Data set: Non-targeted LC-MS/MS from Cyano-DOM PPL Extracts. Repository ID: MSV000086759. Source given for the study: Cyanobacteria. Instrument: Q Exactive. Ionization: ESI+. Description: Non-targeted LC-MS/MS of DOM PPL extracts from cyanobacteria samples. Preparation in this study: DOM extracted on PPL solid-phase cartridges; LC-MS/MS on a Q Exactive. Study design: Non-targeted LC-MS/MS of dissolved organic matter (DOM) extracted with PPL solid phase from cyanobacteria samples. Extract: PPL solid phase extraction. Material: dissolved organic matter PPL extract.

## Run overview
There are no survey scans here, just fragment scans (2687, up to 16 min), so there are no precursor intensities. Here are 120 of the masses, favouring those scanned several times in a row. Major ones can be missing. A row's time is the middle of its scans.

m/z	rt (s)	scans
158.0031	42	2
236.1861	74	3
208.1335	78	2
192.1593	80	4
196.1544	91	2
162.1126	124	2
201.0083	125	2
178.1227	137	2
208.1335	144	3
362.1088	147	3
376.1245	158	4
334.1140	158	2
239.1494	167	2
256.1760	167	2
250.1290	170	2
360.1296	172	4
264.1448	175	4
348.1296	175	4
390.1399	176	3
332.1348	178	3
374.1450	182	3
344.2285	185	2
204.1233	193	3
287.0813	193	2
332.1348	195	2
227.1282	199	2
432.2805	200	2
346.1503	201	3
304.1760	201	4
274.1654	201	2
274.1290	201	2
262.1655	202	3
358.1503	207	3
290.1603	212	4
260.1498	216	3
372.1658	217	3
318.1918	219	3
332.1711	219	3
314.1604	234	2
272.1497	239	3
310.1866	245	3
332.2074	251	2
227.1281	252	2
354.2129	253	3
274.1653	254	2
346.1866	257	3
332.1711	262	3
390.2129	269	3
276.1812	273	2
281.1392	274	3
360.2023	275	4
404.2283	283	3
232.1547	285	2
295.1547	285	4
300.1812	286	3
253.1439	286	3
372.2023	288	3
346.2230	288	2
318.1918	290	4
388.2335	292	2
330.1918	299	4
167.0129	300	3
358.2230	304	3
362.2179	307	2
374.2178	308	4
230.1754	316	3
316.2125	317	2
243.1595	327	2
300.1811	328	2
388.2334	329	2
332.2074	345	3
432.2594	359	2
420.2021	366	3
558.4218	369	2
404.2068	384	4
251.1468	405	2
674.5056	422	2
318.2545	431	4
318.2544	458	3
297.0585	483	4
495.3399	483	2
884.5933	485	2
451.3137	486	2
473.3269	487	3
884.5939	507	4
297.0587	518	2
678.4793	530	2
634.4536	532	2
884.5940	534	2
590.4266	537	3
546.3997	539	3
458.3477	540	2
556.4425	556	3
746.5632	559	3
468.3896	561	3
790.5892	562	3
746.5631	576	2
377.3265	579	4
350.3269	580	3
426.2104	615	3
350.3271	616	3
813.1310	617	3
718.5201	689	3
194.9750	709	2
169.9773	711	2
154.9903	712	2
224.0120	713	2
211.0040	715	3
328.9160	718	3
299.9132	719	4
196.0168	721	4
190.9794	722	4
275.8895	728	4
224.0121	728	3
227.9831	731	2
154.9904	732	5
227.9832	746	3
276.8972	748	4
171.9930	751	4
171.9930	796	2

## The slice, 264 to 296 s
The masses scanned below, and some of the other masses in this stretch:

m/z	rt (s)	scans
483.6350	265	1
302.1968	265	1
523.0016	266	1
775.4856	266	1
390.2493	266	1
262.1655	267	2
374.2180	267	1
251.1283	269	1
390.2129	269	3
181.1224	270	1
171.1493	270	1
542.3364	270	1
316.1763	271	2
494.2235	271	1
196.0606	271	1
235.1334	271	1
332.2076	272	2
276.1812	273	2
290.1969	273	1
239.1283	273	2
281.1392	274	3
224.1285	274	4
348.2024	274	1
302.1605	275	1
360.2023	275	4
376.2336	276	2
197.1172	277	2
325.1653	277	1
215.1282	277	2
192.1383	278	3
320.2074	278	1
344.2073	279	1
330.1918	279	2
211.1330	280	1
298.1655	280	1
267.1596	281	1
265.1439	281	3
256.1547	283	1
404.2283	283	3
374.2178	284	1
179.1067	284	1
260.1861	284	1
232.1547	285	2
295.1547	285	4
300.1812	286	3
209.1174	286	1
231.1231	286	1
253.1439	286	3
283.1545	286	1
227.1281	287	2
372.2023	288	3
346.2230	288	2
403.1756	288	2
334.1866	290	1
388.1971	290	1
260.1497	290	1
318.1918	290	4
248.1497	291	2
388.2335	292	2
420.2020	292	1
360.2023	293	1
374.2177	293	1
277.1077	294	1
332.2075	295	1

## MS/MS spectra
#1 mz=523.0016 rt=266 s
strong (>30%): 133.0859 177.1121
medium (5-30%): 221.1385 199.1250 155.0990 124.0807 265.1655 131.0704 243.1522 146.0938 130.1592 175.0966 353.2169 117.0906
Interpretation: By mass alone: 131.0704 C6H11O3+, 130.1592 C8H20N+. Formula: undetermined. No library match.

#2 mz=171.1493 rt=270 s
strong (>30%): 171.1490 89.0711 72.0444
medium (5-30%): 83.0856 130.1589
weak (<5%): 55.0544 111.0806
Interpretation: Tentatively 3-Cyclohexyl-1,1-dimethylurea, CN(C)C(=O)NC1CCCCC1 (C9H18N2O, [M+H]+).
Annotated peaks:
171.1490 = C9H19N2O+ (precursor)
89.0711 = C3H9N2O+ (loss of C6H10)
83.0856 = C6H11+ (loss of C3H8N2O)
72.0444 = C3H6NO+ (loss of C6H13N)
55.0544 = C4H7+
Structure candidates for C9H18N2O [M+H]+, most likely first:
3-Cyclohexyl-1,1-dimethylurea, CN(C)C(=O)NC1CCCCC1 (0.53)
something else (0.47)

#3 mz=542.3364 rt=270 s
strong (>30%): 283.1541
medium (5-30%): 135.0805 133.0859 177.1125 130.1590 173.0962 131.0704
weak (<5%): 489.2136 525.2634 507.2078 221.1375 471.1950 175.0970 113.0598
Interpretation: Formula candidates: C25H52NO9S+, score 0.81. If C25H52NO9S+: assigned product ions: 283.1541 C15H23O5+, 221.1375 C10H21O5+, 177.1125 C8H17O4+, 173.0962 C12H13O+, 135.0805 C9H11O+, 133.0859 C6H13O3+, 131.0704 C6H11O3+. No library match.

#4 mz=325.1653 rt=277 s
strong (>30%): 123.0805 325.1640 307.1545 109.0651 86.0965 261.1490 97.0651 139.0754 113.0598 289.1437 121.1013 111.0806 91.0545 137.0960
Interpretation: Precursor loses H2O to 307.1545, 2 H2O to 289.1437, CH2O2 + H2O to 261.1490. By mass alone: 121.1013 C9H13+, 113.0598 C6H9O2+, 111.0806 C7H11O+, 109.0651 C7H9O+, 97.0651 C6H9O+, 91.0545 C7H7+, 86.0965 C5H12N+. Possible markers: 91.0545 (benzyl or tropylium), 86.0965 (leucine or isoleucine immonium). Formula: undetermined. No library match.

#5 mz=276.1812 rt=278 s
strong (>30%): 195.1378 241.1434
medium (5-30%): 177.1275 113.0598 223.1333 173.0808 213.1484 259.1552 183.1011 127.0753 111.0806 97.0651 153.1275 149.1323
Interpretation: Composition C13H26NO5+; not identified further.
Annotated peaks:
259.1552 = C13H23O5+ (loss of NH3)
241.1434 = C13H21O4+ (loss of H2O + NH3)
223.1333 = C13H19O3+ (loss of 2 H2O + NH3)
213.1484 = C12H21O3+ (loss of CH5NO2)
195.1378 = C12H19O2+
183.1011 = C10H15O3+
177.1275 = C12H17O+
173.0808 = C8H13O4+
153.1275 = C10H17O+
149.1323 = C11H17+
127.0753 = C7H11O2+
113.0598 = C6H9O2+
111.0806 = C7H11O+
97.0651 = C6H9O+

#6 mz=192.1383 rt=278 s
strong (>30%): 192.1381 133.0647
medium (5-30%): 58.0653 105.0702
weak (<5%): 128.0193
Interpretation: Composition C12H18NO+; not identified further.
Annotated peaks:
192.1381 = C12H18NO+ (precursor)
133.0647 = C9H9O+ (loss of C3H9N)
105.0702 = C8H9+ (loss of C4H9NO)
58.0653 = C3H8N+

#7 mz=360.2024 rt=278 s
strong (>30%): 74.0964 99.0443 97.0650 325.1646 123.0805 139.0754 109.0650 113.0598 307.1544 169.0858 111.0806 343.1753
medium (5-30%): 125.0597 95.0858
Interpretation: Composition C17H30NO7+; not identified further.
Annotated peaks:
343.1753 = C17H27O7+ (loss of NH3)
325.1646 = C17H25O6+ (loss of H2O + NH3)
307.1544 = C17H23O5+ (loss of 2 H2O + NH3)
169.0858 = C9H13O3+
139.0754 = C8H11O2+
125.0597 = C7H9O2+
123.0805 = C8H11O+
113.0598 = C6H9O2+
111.0806 = C7H11O+
109.0650 = C7H9O+
99.0443 = C5H7O2+
97.0650 = C6H9O+
95.0858 = C7H11+

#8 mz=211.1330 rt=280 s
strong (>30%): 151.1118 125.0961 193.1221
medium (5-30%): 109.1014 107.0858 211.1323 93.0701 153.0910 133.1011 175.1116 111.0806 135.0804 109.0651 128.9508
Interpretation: C12H19O3+; most likely C12H18O3 as [M+H]+. No structure assigned.
Annotated peaks:
211.1323 = C12H19O3+ (precursor)
193.1221 = C12H17O2+ (loss of H2O)
175.1116 = C12H15O+ (loss of 2 H2O)
153.0910 = C9H13O2+ (loss of C3H6O)
151.1118 = C10H15O+ (loss of C2H4O2)
135.0804 = C9H11O+ (loss of C3H8O2)
133.1011 = C10H13+ (loss of C2H6O3)
125.0961 = C8H13O+ (loss of C4H6O2)
111.0806 = C7H11O+
109.1014 = C8H13+
109.0651 = C7H9O+
107.0858 = C8H11+
93.0701 = C7H9+

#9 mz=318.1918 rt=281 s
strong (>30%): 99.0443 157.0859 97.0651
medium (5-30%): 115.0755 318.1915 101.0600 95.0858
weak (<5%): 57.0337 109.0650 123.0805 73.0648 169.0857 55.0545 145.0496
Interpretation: Composition C15H28NO6+; not identified further.
Annotated peaks:
318.1915 = C15H28NO6+ (precursor)
157.0859 = C8H13O3+
123.0805 = C8H11O+
115.0755 = C6H11O2+
109.0650 = C7H9O+
101.0600 = C5H9O2+
99.0443 = C5H7O2+
97.0651 = C6H9O+
95.0858 = C7H11+
57.0337 = C3H5O+

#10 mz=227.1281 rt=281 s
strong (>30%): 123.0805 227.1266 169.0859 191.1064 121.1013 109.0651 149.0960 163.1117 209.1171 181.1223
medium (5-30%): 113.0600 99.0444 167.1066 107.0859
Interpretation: Composition C12H19O4+; not identified further.
Annotated peaks:
227.1266 = C12H19O4+ (precursor)
209.1171 = C12H17O3+ (loss of H2O)
191.1064 = C12H15O2+ (loss of 2 H2O)
181.1223 = C11H17O2+ (loss of CH2O2)
169.0859 = C9H13O3+ (loss of C3H6O)
167.1066 = C10H15O2+ (loss of C2H4O2)
163.1117 = C11H15O+ (loss of CH2O2 + H2O)
149.0960 = C10H13O+ (loss of C2H6O3)
123.0805 = C8H11O+
121.1013 = C9H13+
113.0600 = C6H9O2+
109.0651 = C7H9O+
107.0859 = C8H11+
99.0444 = C5H7O2+

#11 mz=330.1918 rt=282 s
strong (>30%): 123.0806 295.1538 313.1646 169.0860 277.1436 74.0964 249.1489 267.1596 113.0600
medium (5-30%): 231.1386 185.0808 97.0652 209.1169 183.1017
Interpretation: Composition C16H28NO6+; not identified further.
Annotated peaks:
313.1646 = C16H25O6+ (loss of NH3)
295.1538 = C16H23O5+ (loss of H2O + NH3)
277.1436 = C16H21O4+ (loss of 2 H2O + NH3)
267.1596 = C15H23O4+ (loss of CH5NO2)
249.1489 = C15H21O3+
231.1386 = C15H19O2+
209.1169 = C12H17O3+
185.0808 = C9H13O4+
183.1017 = C10H15O3+
169.0860 = C9H13O3+
123.0806 = C8H11O+
113.0600 = C6H9O2+
97.0652 = C6H9O+

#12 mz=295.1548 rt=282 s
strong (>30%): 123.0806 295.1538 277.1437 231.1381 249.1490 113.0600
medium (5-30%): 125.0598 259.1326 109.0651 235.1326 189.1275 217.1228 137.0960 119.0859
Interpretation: Tentative composition C16H23O5+.
Annotated peaks:
295.1538 = C16H23O5+ (precursor)
277.1437 = C16H21O4+ (loss of H2O)
259.1326 = C16H19O3+ (loss of 2 H2O)
249.1490 = C15H21O3+ (loss of CH2O2)
235.1326 = C14H19O3+ (loss of C2H4O2)
231.1381 = C15H19O2+ (loss of CH2O2 + H2O)
217.1228 = C14H17O2+ (loss of C2H6O3)
189.1275 = C13H17O+
137.0960 = C9H13O+
125.0598 = C7H9O2+
123.0806 = C8H11O+
119.0859 = C9H11+
113.0600 = C6H9O2+
109.0651 = C7H9O+

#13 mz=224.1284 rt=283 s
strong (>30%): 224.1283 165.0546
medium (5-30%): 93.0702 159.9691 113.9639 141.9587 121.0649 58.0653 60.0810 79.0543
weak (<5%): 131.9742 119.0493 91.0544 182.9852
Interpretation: Composition C12H18NO3+; not identified further.
Annotated peaks:
224.1283 = C12H18NO3+ (precursor)
165.0546 = C9H9O3+ (loss of C3H9N)
121.0649 = C8H9O+
119.0493 = C8H7O+
93.0702 = C7H9+
91.0544 = C7H7+
79.0543 = C6H7+
60.0810 = C3H10N+
58.0653 = C3H8N+

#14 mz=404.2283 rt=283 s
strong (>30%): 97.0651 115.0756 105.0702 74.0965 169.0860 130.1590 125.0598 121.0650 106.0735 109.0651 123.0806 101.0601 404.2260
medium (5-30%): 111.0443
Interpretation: Tentative composition C19H34NO8+.
Annotated peaks:
404.2260 = C19H34NO8+ (precursor)
169.0860 = C9H13O3+
125.0598 = C7H9O2+
123.0806 = C8H11O+
121.0650 = C8H9O+
115.0756 = C6H11O2+
111.0443 = C6H7O2+
109.0651 = C7H9O+
105.0702 = C8H9+
101.0601 = C5H9O2+
97.0651 = C6H9O+

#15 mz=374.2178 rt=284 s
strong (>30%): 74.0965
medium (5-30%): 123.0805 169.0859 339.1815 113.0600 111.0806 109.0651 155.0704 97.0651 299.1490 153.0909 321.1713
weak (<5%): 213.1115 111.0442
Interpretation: Composition C18H32NO7+; not identified further.
Annotated peaks:
339.1815 = C18H27O6+ (loss of H2O + NH3)
321.1713 = C18H25O5+ (loss of 2 H2O + NH3)
299.1490 = C15H23O6+ (loss of C3H9NO)
213.1115 = C11H17O4+
169.0859 = C9H13O3+
155.0704 = C8H11O3+
153.0909 = C9H13O2+
123.0805 = C8H11O+
113.0600 = C6H9O2+
111.0806 = C7H11O+
111.0442 = C6H7O2+
109.0651 = C7H9O+
97.0651 = C6H9O+

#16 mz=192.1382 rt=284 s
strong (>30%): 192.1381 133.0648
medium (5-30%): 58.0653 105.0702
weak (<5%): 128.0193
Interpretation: Composition C12H18NO+; not identified further.
Annotated peaks:
192.1381 = C12H18NO+ (precursor)
133.0648 = C9H9O+ (loss of C3H9N)
105.0702 = C8H9+ (loss of C4H9NO)
58.0653 = C3H8N+

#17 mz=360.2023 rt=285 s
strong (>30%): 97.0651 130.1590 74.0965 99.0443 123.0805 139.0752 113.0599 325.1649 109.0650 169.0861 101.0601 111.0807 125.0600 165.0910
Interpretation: Composition C17H30NO7+; not identified further.
Annotated peaks:
325.1649 = C17H25O6+ (loss of H2O + NH3)
169.0861 = C9H13O3+
165.0910 = C10H13O2+
139.0752 = C8H11O2+
125.0600 = C7H9O2+
123.0805 = C8H11O+
113.0599 = C6H9O2+
111.0807 = C7H11O+
109.0650 = C7H9O+
101.0601 = C5H9O2+
99.0443 = C5H7O2+
97.0651 = C6H9O+

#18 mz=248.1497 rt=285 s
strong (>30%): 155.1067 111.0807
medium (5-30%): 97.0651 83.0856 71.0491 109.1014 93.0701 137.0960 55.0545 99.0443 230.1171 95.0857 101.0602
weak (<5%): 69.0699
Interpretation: Composition C11H22NO5+; not identified further.
Annotated peaks:
155.1067 = C9H15O2+ (loss of C2H7NO3)
137.0960 = C9H13O+
111.0807 = C7H11O+
109.1014 = C8H13+
101.0602 = C5H9O2+
99.0443 = C5H7O2+
97.0651 = C6H9O+
95.0857 = C7H11+
93.0701 = C7H9+
83.0856 = C6H11+
71.0491 = C4H7O+
69.0699 = C5H9+
55.0545 = C4H7+

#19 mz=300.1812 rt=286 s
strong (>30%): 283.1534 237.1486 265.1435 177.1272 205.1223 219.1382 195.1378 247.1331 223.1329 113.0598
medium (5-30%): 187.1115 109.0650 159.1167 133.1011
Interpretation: Composition C15H26NO5+; not identified further.
Annotated peaks:
283.1534 = C15H23O5+ (loss of NH3)
265.1435 = C15H21O4+ (loss of H2O + NH3)
247.1331 = C15H19O3+ (loss of 2 H2O + NH3)
237.1486 = C14H21O3+ (loss of CH5NO2)
223.1329 = C13H19O3+ (loss of C2H7NO2)
219.1382 = C14H19O2+
205.1223 = C13H17O2+
195.1378 = C12H19O2+
187.1115 = C13H15O+
177.1272 = C12H17O+
159.1167 = C12H15+
133.1011 = C10H13+
113.0598 = C6H9O2+
109.0650 = C7H9O+

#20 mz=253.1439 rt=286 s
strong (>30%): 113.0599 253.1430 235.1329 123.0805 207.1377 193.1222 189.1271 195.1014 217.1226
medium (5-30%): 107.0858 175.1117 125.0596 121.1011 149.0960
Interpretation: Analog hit: artemisinin | CC1CCC2C(C)C(=O)OC3OC4(C)CCC1C32OO4 | [M+H-H2O]+ | delta -12.0000 | -C. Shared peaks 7, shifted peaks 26. Ion formula C14H21O4+. The formula is firmer than the structure.
Annotated peaks:
253.1430 = C14H21O4+ (precursor)
235.1329 = C14H19O3+ (loss of H2O)
217.1226 = C14H17O2+ (loss of 2 H2O)
207.1377 = C13H19O2+ (loss of CH2O2)
195.1014 = C11H15O3+ (loss of C3H6O)
193.1222 = C12H17O2+ (loss of C2H4O2)
189.1271 = C13H17O+ (loss of CH2O2 + H2O)
175.1117 = C12H15O+ (loss of C2H6O3)
149.0960 = C10H13O+
125.0596 = C7H9O2+
123.0805 = C8H11O+
121.1011 = C9H13+
113.0599 = C6H9O2+
107.0858 = C8H11+

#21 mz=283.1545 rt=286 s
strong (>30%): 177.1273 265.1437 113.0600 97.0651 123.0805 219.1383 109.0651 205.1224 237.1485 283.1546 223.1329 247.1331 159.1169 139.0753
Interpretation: Composition C15H23O5+; not identified further.
Annotated peaks:
283.1546 = C15H23O5+ (precursor)
265.1437 = C15H21O4+ (loss of H2O)
247.1331 = C15H19O3+ (loss of 2 H2O)
237.1485 = C14H21O3+ (loss of CH2O2)
223.1329 = C13H19O3+ (loss of C2H4O2)
219.1383 = C14H19O2+ (loss of CH2O2 + H2O)
205.1224 = C13H17O2+ (loss of C2H6O3)
177.1273 = C12H17O+
159.1169 = C12H15+
139.0753 = C8H11O2+
123.0805 = C8H11O+
113.0600 = C6H9O2+
109.0651 = C7H9O+
97.0651 = C6H9O+

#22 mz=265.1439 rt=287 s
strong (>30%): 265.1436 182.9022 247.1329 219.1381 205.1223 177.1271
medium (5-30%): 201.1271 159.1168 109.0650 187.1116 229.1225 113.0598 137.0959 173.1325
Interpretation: Composition C15H21O4+; not identified further.
Annotated peaks:
265.1436 = C15H21O4+ (precursor)
247.1329 = C15H19O3+ (loss of H2O)
229.1225 = C15H17O2+ (loss of 2 H2O)
219.1381 = C14H19O2+ (loss of CH2O2)
205.1223 = C13H17O2+ (loss of C2H4O2)
201.1271 = C14H17O+ (loss of CH2O2 + H2O)
187.1116 = C13H15O+ (loss of C2H6O3)
177.1271 = C12H17O+ (loss of C3H4O3)
173.1325 = C13H17+ (loss of C2H4O4)
159.1168 = C12H15+
137.0959 = C9H13O+
113.0598 = C6H9O2+
109.0650 = C7H9O+

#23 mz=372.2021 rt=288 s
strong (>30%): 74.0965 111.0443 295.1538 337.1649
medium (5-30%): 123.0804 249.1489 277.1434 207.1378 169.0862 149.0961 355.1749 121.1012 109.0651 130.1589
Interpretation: Composition C18H30NO7+; not identified further.
Annotated peaks:
355.1749 = C18H27O7+ (loss of NH3)
337.1649 = C18H25O6+ (loss of H2O + NH3)
295.1538 = C16H23O5+ (loss of C2H7NO2)
277.1434 = C16H21O4+
249.1489 = C15H21O3+
207.1378 = C13H19O2+
169.0862 = C9H13O3+
149.0961 = C10H13O+
123.0804 = C8H11O+
121.1012 = C9H13+
111.0443 = C6H7O2+
109.0651 = C7H9O+

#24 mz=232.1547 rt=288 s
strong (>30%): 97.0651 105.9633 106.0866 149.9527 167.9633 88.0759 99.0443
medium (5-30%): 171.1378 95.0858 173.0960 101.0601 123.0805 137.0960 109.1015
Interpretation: Composition C11H22NO4+; not identified further.
Annotated peaks:
171.1378 = C10H19O2+ (loss of CH3NO2)
137.0960 = C9H13O+
123.0805 = C8H11O+
109.1015 = C8H13+
101.0601 = C5H9O2+
99.0443 = C5H7O2+
97.0651 = C6H9O+
95.0858 = C7H11+

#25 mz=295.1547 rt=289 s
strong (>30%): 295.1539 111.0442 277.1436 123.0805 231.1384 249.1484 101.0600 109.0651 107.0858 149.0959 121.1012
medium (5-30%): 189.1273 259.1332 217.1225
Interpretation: Tentative composition C16H23O5+.
Annotated peaks:
295.1539 = C16H23O5+ (precursor)
277.1436 = C16H21O4+ (loss of H2O)
259.1332 = C16H19O3+ (loss of 2 H2O)
249.1484 = C15H21O3+ (loss of CH2O2)
231.1384 = C15H19O2+ (loss of CH2O2 + H2O)
217.1225 = C14H17O2+ (loss of C2H6O3)
189.1273 = C13H17O+
149.0959 = C10H13O+
123.0805 = C8H11O+
121.1012 = C9H13+
111.0442 = C6H7O2+
109.0651 = C7H9O+
107.0858 = C8H11+
101.0600 = C5H9O2+

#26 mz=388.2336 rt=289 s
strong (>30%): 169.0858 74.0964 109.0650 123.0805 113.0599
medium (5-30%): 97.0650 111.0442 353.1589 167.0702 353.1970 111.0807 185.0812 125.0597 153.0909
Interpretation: Composition C19H34NO7+; not identified further.
Annotated peaks:
353.1970 = C19H29O6+ (loss of H2O + NH3)
185.0812 = C9H13O4+
169.0858 = C9H13O3+
167.0702 = C9H11O3+
153.0909 = C9H13O2+
125.0597 = C7H9O2+
123.0805 = C8H11O+
113.0599 = C6H9O2+
111.0807 = C7H11O+
111.0442 = C6H7O2+
109.0650 = C7H9O+
97.0650 = C6H9O+

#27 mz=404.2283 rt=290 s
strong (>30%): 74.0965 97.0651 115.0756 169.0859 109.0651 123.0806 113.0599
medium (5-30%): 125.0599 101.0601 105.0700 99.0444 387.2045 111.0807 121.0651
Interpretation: Tentative composition C19H34NO8+.
Annotated peaks:
169.0859 = C9H13O3+
125.0599 = C7H9O2+
123.0806 = C8H11O+
121.0651 = C8H9O+
115.0756 = C6H11O2+
113.0599 = C6H9O2+
111.0807 = C7H11O+
109.0651 = C7H9O+
105.0700 = C8H9+
101.0601 = C5H9O2+
99.0444 = C5H7O2+
97.0651 = C6H9O+

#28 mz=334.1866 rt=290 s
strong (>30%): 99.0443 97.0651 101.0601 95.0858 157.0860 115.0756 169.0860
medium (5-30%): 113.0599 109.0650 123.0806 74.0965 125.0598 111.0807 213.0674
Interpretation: Composition C15H28NO7+; not identified further.
Annotated peaks:
169.0860 = C9H13O3+
157.0860 = C8H13O3+
125.0598 = C7H9O2+
123.0806 = C8H11O+
115.0756 = C6H11O2+
113.0599 = C6H9O2+
111.0807 = C7H11O+
109.0650 = C7H9O+
101.0601 = C5H9O2+
99.0443 = C5H7O2+
97.0651 = C6H9O+
95.0858 = C7H11+

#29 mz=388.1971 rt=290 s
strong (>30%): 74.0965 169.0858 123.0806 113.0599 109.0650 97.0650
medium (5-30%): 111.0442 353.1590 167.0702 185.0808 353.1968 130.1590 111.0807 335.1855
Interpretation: Composition C18H30NO8+; not identified further.
Annotated peaks:
353.1590 = C18H25O7+ (loss of H2O + NH3)
185.0808 = C9H13O4+
169.0858 = C9H13O3+
167.0702 = C9H11O3+
123.0806 = C8H11O+
113.0599 = C6H9O2+
111.0807 = C7H11O+
111.0442 = C6H7O2+
109.0650 = C7H9O+
97.0650 = C6H9O+

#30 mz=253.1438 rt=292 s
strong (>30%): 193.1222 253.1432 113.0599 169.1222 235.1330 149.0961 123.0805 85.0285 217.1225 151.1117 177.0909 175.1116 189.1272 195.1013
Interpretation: Composition C14H21O4+; not identified further.
Annotated peaks:
253.1432 = C14H21O4+ (precursor)
235.1330 = C14H19O3+ (loss of H2O)
217.1225 = C14H17O2+ (loss of 2 H2O)
195.1013 = C11H15O3+ (loss of C3H6O)
193.1222 = C12H17O2+ (loss of C2H4O2)
189.1272 = C13H17O+ (loss of CH2O2 + H2O)
177.0909 = C11H13O2+ (loss of C3H8O2)
175.1116 = C12H15O+ (loss of C2H6O3)
169.1222 = C10H17O2+ (loss of C4H4O2)
151.1117 = C10H15O+
149.0961 = C10H13O+
123.0805 = C8H11O+
113.0599 = C6H9O2+
85.0285 = C4H5O2+

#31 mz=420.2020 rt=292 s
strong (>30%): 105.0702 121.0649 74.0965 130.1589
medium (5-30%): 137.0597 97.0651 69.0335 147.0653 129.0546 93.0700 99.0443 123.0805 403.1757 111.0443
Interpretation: Composition C22H30NO7+; not identified further.
Annotated peaks:
403.1757 = C22H27O7+ (loss of NH3)
147.0653 = C6H11O4+
137.0597 = C8H9O2+
129.0546 = C6H9O3+
123.0805 = C8H11O+
121.0649 = C8H9O+
111.0443 = C6H7O2+
105.0702 = C8H9+
99.0443 = C5H7O2+
97.0651 = C6H9O+
93.0700 = C7H9+
69.0335 = C4H5O+

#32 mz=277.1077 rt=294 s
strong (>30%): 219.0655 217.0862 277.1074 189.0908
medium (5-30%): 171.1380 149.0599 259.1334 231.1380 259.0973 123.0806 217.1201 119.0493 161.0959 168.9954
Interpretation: C15H17O5+; most likely C15H16O5 as [M+H]+. No structure assigned.
Annotated peaks:
277.1074 = C15H17O5+ (precursor)
259.0973 = C15H15O4+ (loss of H2O)
219.0655 = C12H11O4+ (loss of C3H6O)
217.0862 = C13H13O3+ (loss of C2H4O2)
189.0908 = C12H13O2+ (loss of C3H4O3)
161.0959 = C11H13O+
149.0599 = C9H9O2+
123.0806 = C8H11O+
119.0493 = C8H7O+

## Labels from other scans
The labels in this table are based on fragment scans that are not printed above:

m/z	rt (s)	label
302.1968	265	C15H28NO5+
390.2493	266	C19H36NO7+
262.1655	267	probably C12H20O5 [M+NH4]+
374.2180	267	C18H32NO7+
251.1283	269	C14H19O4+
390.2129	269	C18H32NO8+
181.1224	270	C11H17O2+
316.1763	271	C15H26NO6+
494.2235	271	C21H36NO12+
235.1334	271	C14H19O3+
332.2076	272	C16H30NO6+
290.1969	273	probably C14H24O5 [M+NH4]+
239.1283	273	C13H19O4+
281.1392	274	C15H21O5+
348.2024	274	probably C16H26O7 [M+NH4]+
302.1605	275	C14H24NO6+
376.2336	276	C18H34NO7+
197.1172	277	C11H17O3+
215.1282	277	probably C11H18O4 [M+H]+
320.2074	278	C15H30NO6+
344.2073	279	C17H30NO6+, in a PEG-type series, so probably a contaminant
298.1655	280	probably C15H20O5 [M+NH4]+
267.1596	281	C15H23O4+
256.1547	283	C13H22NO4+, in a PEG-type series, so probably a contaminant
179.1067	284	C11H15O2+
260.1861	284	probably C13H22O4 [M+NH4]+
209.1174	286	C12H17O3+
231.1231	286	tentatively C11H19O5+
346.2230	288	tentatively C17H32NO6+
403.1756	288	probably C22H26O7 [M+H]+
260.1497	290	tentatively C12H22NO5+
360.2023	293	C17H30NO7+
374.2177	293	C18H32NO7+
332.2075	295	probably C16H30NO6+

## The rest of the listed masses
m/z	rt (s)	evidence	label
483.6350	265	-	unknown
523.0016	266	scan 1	unknown
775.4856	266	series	probably a PEG-type polymer or detergent, in a series with steps of C2H4O
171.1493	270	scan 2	tentatively 3-Cyclohexyl-1,1-dimethylurea, C9H18N2O [M+H]+
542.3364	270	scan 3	unknown
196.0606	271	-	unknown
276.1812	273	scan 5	C13H26NO5+
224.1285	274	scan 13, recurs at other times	C12H18NO3+ (perhaps background, or a peak's tail)
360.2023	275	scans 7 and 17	C17H30NO7+
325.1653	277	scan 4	unknown
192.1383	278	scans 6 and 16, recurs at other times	C12H18NO+ (perhaps background, or a peak's tail)
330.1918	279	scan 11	C16H28NO6+
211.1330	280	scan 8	probably C12H18O3 [M+H]+
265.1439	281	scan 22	C15H21O4+
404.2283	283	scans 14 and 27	tentatively C19H34NO8+
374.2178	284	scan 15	C18H32NO7+
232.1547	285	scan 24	C11H22NO4+
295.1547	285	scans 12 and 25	tentatively C16H23O5+
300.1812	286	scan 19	C15H26NO5+, in a PEG-type series, so probably a contaminant
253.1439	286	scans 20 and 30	C14H21O4+
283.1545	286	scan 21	C15H23O5+
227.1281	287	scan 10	C12H19O4+
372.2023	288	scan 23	C18H30NO7+
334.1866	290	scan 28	C15H28NO7+
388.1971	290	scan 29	C18H30NO8+
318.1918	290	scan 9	C15H28NO6+
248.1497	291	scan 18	C11H22NO5+
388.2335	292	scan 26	C19H34NO7+, in a PEG-type series, so probably a contaminant
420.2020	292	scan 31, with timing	probably [M+NH4]+ of the molecule that gives 403.1756 (C22H26O7)
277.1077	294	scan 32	probably C15H16O5 [M+H]+

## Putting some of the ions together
- At 288 s, 2 masses probably come from one molecule, C22H26O7: 403.1756 [M+H]+ and 420.2020 [M+NH4]+.